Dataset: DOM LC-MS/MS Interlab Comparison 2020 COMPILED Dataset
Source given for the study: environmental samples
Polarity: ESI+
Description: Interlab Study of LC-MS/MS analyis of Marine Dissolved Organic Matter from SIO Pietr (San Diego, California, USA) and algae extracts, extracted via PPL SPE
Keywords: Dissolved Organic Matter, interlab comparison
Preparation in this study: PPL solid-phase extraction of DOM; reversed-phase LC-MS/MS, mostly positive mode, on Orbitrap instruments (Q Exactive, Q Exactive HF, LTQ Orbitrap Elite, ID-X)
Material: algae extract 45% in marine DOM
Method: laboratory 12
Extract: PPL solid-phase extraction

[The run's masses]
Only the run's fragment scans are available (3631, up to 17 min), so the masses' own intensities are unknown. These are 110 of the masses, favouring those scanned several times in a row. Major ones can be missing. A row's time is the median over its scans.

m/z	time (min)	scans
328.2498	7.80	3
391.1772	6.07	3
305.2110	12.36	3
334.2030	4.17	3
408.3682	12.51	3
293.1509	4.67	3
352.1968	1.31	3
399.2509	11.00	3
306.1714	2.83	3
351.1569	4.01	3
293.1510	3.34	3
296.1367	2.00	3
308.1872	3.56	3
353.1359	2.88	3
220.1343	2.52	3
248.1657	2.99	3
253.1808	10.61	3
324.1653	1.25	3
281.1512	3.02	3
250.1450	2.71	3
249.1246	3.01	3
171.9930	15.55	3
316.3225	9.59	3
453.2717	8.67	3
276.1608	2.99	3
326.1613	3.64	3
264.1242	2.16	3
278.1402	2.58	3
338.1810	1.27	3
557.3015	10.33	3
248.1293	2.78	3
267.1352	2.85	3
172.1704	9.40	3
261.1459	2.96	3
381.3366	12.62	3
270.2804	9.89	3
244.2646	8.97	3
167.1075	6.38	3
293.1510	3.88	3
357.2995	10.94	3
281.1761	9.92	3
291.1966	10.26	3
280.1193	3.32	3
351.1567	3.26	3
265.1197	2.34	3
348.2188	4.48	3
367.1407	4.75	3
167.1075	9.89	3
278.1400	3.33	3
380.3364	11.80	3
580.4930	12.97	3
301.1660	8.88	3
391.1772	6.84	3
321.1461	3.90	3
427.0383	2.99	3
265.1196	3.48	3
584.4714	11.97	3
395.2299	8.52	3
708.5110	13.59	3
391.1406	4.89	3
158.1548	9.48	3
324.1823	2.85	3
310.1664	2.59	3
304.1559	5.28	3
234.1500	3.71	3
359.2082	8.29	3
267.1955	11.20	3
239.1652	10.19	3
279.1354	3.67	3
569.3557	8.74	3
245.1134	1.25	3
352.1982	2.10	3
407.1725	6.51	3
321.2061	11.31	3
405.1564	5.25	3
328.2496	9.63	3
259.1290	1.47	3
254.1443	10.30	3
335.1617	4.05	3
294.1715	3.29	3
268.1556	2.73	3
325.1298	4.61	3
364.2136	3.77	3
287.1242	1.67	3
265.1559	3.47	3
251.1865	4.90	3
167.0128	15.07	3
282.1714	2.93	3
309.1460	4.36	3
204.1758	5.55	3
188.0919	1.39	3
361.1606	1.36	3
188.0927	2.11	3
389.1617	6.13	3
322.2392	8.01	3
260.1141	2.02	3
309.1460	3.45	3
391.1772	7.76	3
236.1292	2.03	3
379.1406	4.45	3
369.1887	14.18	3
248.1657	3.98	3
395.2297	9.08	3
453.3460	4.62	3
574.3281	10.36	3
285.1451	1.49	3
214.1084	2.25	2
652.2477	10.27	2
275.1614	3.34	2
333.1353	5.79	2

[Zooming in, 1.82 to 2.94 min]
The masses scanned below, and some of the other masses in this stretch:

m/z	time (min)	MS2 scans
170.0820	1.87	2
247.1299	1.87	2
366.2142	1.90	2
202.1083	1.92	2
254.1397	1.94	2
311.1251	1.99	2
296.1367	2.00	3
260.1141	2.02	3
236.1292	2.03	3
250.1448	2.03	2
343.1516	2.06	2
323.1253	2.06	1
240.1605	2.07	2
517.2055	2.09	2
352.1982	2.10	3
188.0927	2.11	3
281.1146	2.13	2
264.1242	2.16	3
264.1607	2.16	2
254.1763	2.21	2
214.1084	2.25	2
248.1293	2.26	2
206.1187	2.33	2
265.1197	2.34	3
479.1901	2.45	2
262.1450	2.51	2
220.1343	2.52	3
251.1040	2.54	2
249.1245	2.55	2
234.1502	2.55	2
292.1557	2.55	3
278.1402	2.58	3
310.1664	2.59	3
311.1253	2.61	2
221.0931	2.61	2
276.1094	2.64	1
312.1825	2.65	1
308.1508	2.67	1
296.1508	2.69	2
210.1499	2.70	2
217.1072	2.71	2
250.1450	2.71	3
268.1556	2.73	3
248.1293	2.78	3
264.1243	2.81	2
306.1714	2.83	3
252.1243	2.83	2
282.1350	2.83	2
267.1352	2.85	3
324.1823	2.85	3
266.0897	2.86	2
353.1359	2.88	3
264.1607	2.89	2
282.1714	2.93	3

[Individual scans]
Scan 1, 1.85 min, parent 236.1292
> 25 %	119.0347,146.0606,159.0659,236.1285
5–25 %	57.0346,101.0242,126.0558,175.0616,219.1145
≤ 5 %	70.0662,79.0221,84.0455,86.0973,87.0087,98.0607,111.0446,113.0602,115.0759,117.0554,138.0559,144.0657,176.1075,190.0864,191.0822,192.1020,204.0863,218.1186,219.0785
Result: Tentative composition C13H18NO3+.

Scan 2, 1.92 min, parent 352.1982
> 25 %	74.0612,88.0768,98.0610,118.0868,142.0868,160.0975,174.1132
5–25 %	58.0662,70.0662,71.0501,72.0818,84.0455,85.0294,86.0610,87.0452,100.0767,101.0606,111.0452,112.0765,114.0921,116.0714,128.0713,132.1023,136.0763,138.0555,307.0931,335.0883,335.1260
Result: Ion C15H30NO8+, likely [M+H]+ of C15H29NO8; structure open. Class: Organooxygen compounds.
Annotated peaks: 174.1132 = C8H16NO3+; 160.0975 = C7H14NO3+; 142.0868 = C7H12NO2+; 138.0555 = C7H8NO2+; 136.0763 = C8H10NO+; 132.1023 = C6H14NO2+; 128.0713 = C6H10NO2+; 118.0868 = C5H12NO2+; 116.0714 = C5H10NO2+; 114.0921 = C6H12NO+; 112.0765 = C6H10NO+; 111.0452 = C6H7O2+; 101.0606 = C5H9O2+; 100.0767 = C5H10NO+; 98.0610 = C5H8NO+; 88.0768 = C4H10NO+; 87.0452 = C4H7O2+; 86.0610 = C4H8NO+; 85.0294 = C4H5O2+; 84.0455 = C4H6NO+; 74.0612 = C3H8NO+; 72.0818 = C4H10N+; 71.0501 = C4H7O+; 70.0662 = C4H8N+; 58.0662 = C3H8N+

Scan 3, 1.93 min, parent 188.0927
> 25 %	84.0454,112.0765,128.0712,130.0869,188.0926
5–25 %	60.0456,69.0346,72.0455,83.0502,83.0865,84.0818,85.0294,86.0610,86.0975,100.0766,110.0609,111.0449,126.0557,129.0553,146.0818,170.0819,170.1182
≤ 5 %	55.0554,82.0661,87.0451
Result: Composition C8H14NO4+; not identified further.
Annotated peaks: 188.0926 = precursor; 170.0819 = C8H12NO3+; 146.0818 = C6H12NO3+; 130.0869 = C6H12NO2+; 129.0553 = C6H9O3+; 128.0712 = C6H10NO2+; 126.0557 = C6H8NO2+; 112.0765 = C6H10NO+; 111.0449 = C6H7O2+; 110.0609 = C6H8NO+; 100.0766 = C5H10NO+; 87.0451 = C4H7O2+; 86.0975 = C5H12N+; 86.0610 = C4H8NO+; 85.0294 = C4H5O2+; 84.0818 = C5H10N+; 84.0454 = C4H6NO+; 83.0865 = C6H11+; 83.0502 = C5H7O+; 82.0661 = C5H8N+; 72.0455 = C3H6NO+; 69.0346 = C4H5O+; 60.0456 = C2H6NO+; 55.0554 = C4H7+

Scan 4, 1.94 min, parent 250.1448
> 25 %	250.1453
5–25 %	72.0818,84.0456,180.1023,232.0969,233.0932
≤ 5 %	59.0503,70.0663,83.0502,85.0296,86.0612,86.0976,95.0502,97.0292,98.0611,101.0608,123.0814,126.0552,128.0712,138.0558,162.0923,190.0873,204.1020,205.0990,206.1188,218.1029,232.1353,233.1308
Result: Composition C14H20NO3+; not identified further.
Annotated peaks: 250.1453 = precursor; 232.1353 = C14H18NO2+; 206.1188 = C12H16NO2+; 190.0873 = C11H12NO2+; 180.1023 = C10H14NO2+; 162.0923 = C10H12NO+; 138.0558 = C7H8NO2+; 128.0712 = C6H10NO2+; 126.0552 = C6H8NO2+; 101.0608 = C5H9O2+; 98.0611 = C5H8NO+; 97.0292 = C5H5O2+; 95.0502 = C6H7O+; 86.0976 = C5H12N+; 86.0612 = C4H8NO+; 85.0296 = C4H5O2+; 84.0456 = C4H6NO+; 83.0502 = C5H7O+; 72.0818 = C4H10N+; 70.0663 = C4H8N+; 59.0503 = C3H7O+

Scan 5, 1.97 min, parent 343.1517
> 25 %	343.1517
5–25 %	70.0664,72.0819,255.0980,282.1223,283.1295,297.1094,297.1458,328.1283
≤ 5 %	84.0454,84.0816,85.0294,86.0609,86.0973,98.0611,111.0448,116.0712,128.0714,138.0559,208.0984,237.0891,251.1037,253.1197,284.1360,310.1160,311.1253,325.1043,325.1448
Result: Ion C15H23N2O7+, likely [M+H]+ of C15H22N2O7; structure open. Class: Carboxylic acids and derivatives.
Annotated peaks: 343.1517 = precursor; 328.1283 = C14H20N2O7+•; 311.1253 = C14H19N2O6+; 297.1458 = C14H21N2O5+; 297.1094 = C13H17N2O6+; 283.1295 = C13H19N2O5+; 282.1223 = C13H18N2O5+•; 255.0980 = C11H15N2O5+; 253.1197 = C12H17N2O4+; 251.1037 = C12H15N2O4+; 237.0891 = C11H13N2O4+; 208.0984 = C11H14NO3+; 138.0559 = C7H8NO2+; 128.0714 = C6H10NO2+; 116.0712 = C5H10NO2+; 111.0448 = C6H7O2+; 98.0611 = C5H8NO+; 86.0973 = C5H12N+; 86.0609 = C4H8NO+; 85.0294 = C4H5O2+; 84.0816 = C5H10N+; 84.0454 = C4H6NO+; 72.0819 = C4H10N+; 70.0664 = C4H8N+

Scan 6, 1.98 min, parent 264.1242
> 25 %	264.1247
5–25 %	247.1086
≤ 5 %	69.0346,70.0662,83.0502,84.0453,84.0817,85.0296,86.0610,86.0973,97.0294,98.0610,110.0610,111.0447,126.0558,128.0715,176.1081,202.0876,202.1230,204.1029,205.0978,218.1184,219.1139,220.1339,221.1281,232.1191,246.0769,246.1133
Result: Composition C14H18NO4+; not identified further.
Annotated peaks: 264.1247 = precursor; 246.1133 = C14H16NO3+; 220.1339 = C13H18NO2+; 218.1184 = C13H16NO2+; 204.1029 = C12H14NO2+; 202.1230 = C13H16NO+; 202.0876 = C12H12NO2+; 176.1081 = C11H14NO+; 128.0715 = C6H10NO2+; 126.0558 = C6H8NO2+; 111.0447 = C6H7O2+; 110.0610 = C6H8NO+; 98.0610 = C5H8NO+; 97.0294 = C5H5O2+; 86.0973 = C5H12N+; 86.0610 = C4H8NO+; 85.0296 = C4H5O2+; 84.0817 = C5H10N+; 84.0453 = C4H6NO+; 83.0502 = C5H7O+; 70.0662 = C4H8N+; 69.0346 = C4H5O+

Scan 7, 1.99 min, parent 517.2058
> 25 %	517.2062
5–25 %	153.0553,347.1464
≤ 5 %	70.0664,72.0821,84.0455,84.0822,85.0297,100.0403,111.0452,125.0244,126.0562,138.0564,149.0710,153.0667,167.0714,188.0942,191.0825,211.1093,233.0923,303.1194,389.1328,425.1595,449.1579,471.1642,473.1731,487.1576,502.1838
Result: Likely metal adduct ion.

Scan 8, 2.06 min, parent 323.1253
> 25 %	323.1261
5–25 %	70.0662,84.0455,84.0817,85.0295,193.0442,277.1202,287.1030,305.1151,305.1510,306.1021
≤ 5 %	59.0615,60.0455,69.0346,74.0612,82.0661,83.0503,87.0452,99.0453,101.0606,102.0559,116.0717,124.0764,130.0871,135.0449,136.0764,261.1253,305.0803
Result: Tentative composition C15H19N2O6+.
Annotated peaks: 323.1261 = precursor; 305.1151 = C15H17N2O5+; 277.1202 = C14H17N2O4+; 261.1253 = C14H17N2O3+; 136.0764 = C8H10NO+; 135.0449 = C8H7O2+; 130.0871 = C6H12NO2+; 124.0764 = C7H10NO+; 116.0717 = C5H10NO2+; 102.0559 = C4H8NO2+; 101.0606 = C5H9O2+; 99.0453 = C5H7O2+; 87.0452 = C4H7O2+; 85.0295 = C4H5O2+; 84.0817 = C5H10N+; 84.0455 = C4H6NO+; 83.0503 = C5H7O+; 82.0661 = C5H8N+; 74.0612 = C3H8NO+; 70.0662 = C4H8N+; 69.0346 = C4H5O+; 60.0455 = C2H6NO+; 59.0615 = C2H7N2+

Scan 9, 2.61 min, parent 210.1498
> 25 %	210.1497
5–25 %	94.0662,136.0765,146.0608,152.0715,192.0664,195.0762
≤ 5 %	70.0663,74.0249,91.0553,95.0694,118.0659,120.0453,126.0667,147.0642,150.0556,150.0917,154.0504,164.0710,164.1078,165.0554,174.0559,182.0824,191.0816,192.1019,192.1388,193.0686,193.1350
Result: Ion C12H20NO2+, likely [M+H]+ of C12H19NO2; structure open.

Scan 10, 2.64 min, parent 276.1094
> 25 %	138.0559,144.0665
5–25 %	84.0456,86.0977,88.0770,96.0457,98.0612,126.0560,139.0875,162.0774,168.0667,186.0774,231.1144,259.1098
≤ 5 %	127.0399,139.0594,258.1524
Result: Likely N-Acetylmuramic Acid, CC(=O)NC1C(O)OC(CO)C(O)C1OC(C)C(=O)O (C11H19NO8, [M+H-H2O]+). Class: Organooxygen compounds.
Annotated peaks: 186.0774 = C8H12NO4+; 168.0667 = C8H10NO3+; 162.0774 = C6H12NO4+; 144.0665 = C6H10NO3+; 138.0559 = C7H8NO2+; 127.0399 = C6H7O3+; 126.0560 = C6H8NO2+; 98.0612 = C5H8NO+; 96.0457 = C5H6NO+; 88.0770 = C4H10NO+; 86.0977 = C5H12N+; 84.0456 = C4H6NO+
Structure candidates, most likely first: N-Acetylmuramic Acid, CC(=O)NC1C(O)OC(CO)C(O)C1OC(C)C(=O)O as [M+H-H2O]+, p=0.73; CC(O)=NC1C2OCC(O2)C(O)C1OC(C)C(=O)O as [M+H]+, p=0.13; none of these, p=0.14

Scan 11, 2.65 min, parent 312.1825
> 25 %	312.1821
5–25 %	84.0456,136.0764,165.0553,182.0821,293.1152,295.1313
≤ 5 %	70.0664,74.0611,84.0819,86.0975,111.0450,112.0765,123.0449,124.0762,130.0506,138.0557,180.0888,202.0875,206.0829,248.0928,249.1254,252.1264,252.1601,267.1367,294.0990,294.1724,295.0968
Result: Tentative composition C16H26NO5+.
Annotated peaks: 312.1821 = precursor; 294.1724 = C16H24NO4+; 252.1601 = C14H22NO3+; 182.0821 = C9H12NO3+; 165.0553 = C9H9O3+; 138.0557 = C7H8NO2+; 136.0764 = C8H10NO+; 130.0506 = C5H8NO3+; 124.0762 = C7H10NO+; 123.0449 = C7H7O2+; 112.0765 = C6H10NO+; 111.0450 = C6H7O2+; 86.0975 = C5H12N+; 84.0819 = C5H10N+; 84.0456 = C4H6NO+; 74.0611 = C3H8NO+; 70.0664 = C4H8N+

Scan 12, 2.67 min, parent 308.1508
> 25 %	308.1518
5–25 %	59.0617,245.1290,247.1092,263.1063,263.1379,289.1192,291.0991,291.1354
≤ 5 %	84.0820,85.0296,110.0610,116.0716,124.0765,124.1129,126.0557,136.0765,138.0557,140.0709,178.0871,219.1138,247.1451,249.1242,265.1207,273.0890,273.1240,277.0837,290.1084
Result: Tentative composition C16H22NO5+. Another ion of the same compound would help confirm this.

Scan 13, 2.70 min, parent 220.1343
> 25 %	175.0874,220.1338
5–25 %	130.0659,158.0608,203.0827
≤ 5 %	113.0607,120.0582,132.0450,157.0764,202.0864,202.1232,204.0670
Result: Ion C13H18NO2+, likely [M+H]+ of C13H17NO2; structure open.

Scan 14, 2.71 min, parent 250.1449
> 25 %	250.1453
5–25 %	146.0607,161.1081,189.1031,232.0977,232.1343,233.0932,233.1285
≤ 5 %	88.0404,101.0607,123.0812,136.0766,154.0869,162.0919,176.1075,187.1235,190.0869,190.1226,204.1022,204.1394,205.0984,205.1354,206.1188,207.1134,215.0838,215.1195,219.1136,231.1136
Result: Composition C14H20NO3+; not identified further.

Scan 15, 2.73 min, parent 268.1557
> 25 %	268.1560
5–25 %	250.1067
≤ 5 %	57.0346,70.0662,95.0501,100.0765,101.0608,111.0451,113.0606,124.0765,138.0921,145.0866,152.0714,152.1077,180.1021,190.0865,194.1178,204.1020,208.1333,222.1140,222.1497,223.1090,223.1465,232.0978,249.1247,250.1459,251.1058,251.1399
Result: Tentative composition C14H22NO4+.
Annotated peaks: 268.1560 = precursor; 250.1459 = C14H20NO3+; 222.1497 = C13H20NO2+; 222.1140 = C12H16NO3+; 194.1178 = C11H16NO2+; 190.0865 = C11H12NO2+; 180.1021 = C10H14NO2+; 152.1077 = C9H14NO+; 152.0714 = C8H10NO2+; 145.0866 = C7H13O3+; 138.0921 = C8H12NO+; 124.0765 = C7H10NO+; 113.0606 = C6H9O2+; 111.0451 = C6H7O2+; 101.0608 = C5H9O2+; 100.0765 = C5H10NO+; 95.0501 = C6H7O+; 70.0662 = C4H8N+; 57.0346 = C3H5O+

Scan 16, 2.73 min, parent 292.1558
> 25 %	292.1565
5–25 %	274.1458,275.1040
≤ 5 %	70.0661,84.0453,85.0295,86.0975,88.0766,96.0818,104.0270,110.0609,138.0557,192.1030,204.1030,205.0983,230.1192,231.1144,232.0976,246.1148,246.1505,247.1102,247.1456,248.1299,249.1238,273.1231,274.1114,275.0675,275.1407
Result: Tentative composition C16H22NO4+.
Annotated peaks: 292.1565 = precursor; 274.1458 = C16H20NO3+; 248.1299 = C14H18NO3+; 246.1505 = C15H20NO2+; 246.1148 = C14H16NO3+; 232.0976 = C13H14NO3+; 230.1192 = C14H16NO2+; 204.1030 = C12H14NO2+; 192.1030 = C11H14NO2+; 138.0557 = C7H8NO2+; 110.0609 = C6H8NO+; 104.0270 = C7H4O+•; 96.0818 = C6H10N+; 88.0766 = C4H10NO+; 86.0975 = C5H12N+; 85.0295 = C4H5O2+; 84.0453 = C4H6NO+; 70.0661 = C4H8N+

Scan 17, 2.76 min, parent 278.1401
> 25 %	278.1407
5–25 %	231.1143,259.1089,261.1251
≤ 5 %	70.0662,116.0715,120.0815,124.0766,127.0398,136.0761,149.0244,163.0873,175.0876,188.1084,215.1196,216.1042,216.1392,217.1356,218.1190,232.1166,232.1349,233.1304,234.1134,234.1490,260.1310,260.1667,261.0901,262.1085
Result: Composition C15H20NO4+; not identified further. This scan alone may not settle the call.
Annotated peaks: 278.1407 = precursor; 262.1085 = C14H16NO4+; 260.1310 = C15H18NO3+; 234.1134 = C13H16NO3+; 232.1349 = C14H18NO2+; 218.1190 = C13H16NO2+; 216.1392 = C14H18NO+; 216.1042 = C13H14NO2+; 188.1084 = C12H14NO+; 149.0244 = C8H5O3+; 136.0761 = C8H10NO+; 127.0398 = C6H7O3+; 124.0766 = C7H10NO+; 120.0815 = C8H10N+; 116.0715 = C5H10NO2+; 70.0662 = C4H8N+

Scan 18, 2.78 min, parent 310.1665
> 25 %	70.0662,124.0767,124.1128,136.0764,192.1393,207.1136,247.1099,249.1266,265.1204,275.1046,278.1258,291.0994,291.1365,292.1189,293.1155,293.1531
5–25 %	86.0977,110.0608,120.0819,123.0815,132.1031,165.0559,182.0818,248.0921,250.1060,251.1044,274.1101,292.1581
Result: Low-mass fragments fit 136.0764 C8H10NO+, 132.1031 C6H14NO2+, 124.1128 C8H14N+, 124.0767 C7H10NO+, 120.0819 C8H10N+, 110.0608 C6H8NO+, 86.0977 C5H12N+, 70.0662 C4H8N+. Often a marker: 136.0764 (tyrosine immonium), 120.0819 (phenylalanine immonium), 86.0977 (leucine or isoleucine immonium); isomers are possible.

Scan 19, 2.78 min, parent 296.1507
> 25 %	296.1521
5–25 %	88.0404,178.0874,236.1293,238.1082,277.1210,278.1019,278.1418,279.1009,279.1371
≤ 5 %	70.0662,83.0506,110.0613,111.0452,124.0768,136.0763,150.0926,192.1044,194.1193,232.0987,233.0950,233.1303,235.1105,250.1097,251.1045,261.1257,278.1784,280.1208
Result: Tentative composition C15H22NO5+.
Annotated peaks: 296.1521 = precursor; 280.1208 = C14H18NO5+; 278.1418 = C15H20NO4+; 250.1097 = C13H16NO4+; 238.1082 = C12H16NO4+; 236.1293 = C13H18NO3+; 232.0987 = C13H14NO3+; 194.1193 = C11H16NO2+; 178.0874 = C10H12NO2+; 150.0926 = C9H12NO+; 136.0763 = C8H10NO+; 124.0768 = C7H10NO+; 111.0452 = C6H7O2+; 110.0613 = C6H8NO+; 88.0404 = C3H6NO2+; 83.0506 = C5H7O+; 70.0662 = C4H8N+

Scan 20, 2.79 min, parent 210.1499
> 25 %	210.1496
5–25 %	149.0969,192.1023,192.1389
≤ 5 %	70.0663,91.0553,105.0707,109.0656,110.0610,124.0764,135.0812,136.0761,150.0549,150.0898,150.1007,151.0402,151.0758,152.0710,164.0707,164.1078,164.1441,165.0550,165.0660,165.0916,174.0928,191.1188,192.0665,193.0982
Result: Ion C12H20NO2+, likely [M+H]+ of C12H19NO2; structure open.
Annotated peaks: 210.1496 = precursor; 192.1389 = C12H18NO+; 165.0916 = C10H13O2+; 164.1441 = C11H18N+; 164.1078 = C10H14NO+; 152.0710 = C8H10NO2+; 151.0758 = C9H11O2+; 149.0969 = C10H13O+; 136.0761 = C8H10NO+; 124.0764 = C7H10NO+; 110.0610 = C6H8NO+; 109.0656 = C7H9O+; 105.0707 = C8H9+; 91.0553 = C7H7+; 70.0663 = C4H8N+

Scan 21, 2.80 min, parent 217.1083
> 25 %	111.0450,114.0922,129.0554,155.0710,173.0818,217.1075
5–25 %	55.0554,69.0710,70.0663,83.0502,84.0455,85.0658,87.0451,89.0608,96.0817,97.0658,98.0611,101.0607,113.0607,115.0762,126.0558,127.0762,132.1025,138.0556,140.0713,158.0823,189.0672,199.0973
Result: Likely Lactone G (AA-DEG), O=C1CCCCC(=O)OCCOCCO1 (C10H16O5, [M+H]+).
Annotated peaks: 217.1075 = precursor; 199.0973 = C10H15O4+; 173.0818 = C8H13O4+; 155.0710 = C8H11O3+; 129.0554 = C6H9O3+; 127.0762 = C7H11O2+; 115.0762 = C6H11O2+; 113.0607 = C6H9O2+; 111.0450 = C6H7O2+; 101.0607 = C5H9O2+; 97.0658 = C6H9O+; 89.0608 = C4H9O2+; 87.0451 = C4H7O2+; 85.0658 = C5H9O+; 83.0502 = C5H7O+; 69.0710 = C5H9+; 55.0554 = C4H7+
Structure candidates for C10H16O5 [M+H]+, most likely first: Lactone G (AA-DEG), O=C1CCCCC(=O)OCCOCCO1, p=0.71; none of these, p=0.29

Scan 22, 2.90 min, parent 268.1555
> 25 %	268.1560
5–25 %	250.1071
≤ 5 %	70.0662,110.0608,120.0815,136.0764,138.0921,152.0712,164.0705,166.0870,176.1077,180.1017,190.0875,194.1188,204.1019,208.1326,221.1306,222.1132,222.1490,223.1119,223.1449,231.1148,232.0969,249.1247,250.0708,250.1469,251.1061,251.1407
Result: Tentative composition C14H22NO4+.

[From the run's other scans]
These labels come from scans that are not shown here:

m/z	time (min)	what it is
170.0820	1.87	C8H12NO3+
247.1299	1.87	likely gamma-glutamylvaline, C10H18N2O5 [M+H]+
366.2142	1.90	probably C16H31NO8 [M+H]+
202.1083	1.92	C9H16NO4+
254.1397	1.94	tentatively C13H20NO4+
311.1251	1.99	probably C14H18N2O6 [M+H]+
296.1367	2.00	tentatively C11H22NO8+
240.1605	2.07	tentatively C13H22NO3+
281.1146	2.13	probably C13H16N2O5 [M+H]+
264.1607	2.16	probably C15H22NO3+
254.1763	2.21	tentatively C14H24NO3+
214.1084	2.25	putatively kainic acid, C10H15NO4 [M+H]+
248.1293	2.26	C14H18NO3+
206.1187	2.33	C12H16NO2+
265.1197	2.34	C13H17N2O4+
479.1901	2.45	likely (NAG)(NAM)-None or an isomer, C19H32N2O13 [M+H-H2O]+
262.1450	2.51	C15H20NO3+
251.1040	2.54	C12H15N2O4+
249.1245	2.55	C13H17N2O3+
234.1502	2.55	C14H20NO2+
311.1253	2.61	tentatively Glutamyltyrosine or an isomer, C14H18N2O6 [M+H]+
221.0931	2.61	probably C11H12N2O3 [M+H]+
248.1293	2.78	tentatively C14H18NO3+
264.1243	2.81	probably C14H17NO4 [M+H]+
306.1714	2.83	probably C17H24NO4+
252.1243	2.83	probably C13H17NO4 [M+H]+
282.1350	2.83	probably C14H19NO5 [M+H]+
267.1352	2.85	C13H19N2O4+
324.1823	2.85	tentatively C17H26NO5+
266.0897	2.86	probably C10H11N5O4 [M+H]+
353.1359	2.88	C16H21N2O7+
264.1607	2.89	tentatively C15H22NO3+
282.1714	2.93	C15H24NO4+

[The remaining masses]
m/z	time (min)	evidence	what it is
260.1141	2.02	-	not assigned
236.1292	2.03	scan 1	tentatively C13H18NO3+
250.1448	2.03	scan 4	C14H20NO3+
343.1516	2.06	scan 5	probably C15H22N2O7 [M+H]+
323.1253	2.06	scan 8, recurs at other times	tentatively C15H19N2O6+ (perhaps background, or a peak's tail)
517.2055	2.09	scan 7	probably a metal adduct ion
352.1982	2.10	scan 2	probably C15H29NO8 [M+H]+
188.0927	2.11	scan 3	C8H14NO4+
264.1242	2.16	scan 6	C14H18NO4+
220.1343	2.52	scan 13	probably C13H17NO2 [M+H]+
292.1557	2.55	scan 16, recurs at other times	tentatively C16H22NO4+ (perhaps background, or a peak's tail)
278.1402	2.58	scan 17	probably C15H20NO4+
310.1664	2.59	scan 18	not assigned
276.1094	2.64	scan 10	likely N-Acetylmuramic Acid, C11H19NO8 [M+H-H2O]+
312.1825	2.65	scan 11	tentatively C16H26NO5+
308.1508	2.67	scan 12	tentatively C16H22NO5+
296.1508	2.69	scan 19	tentatively C15H22NO5+
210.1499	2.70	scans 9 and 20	probably C12H19NO2 [M+H]+
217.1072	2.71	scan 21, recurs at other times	likely Lactone G (AA-DEG), C10H16O5 [M+H]+, usually a lab contaminant (perhaps background, or a peak's tail)
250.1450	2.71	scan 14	probably C14H20NO3+
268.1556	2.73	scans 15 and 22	tentatively C14H22NO4+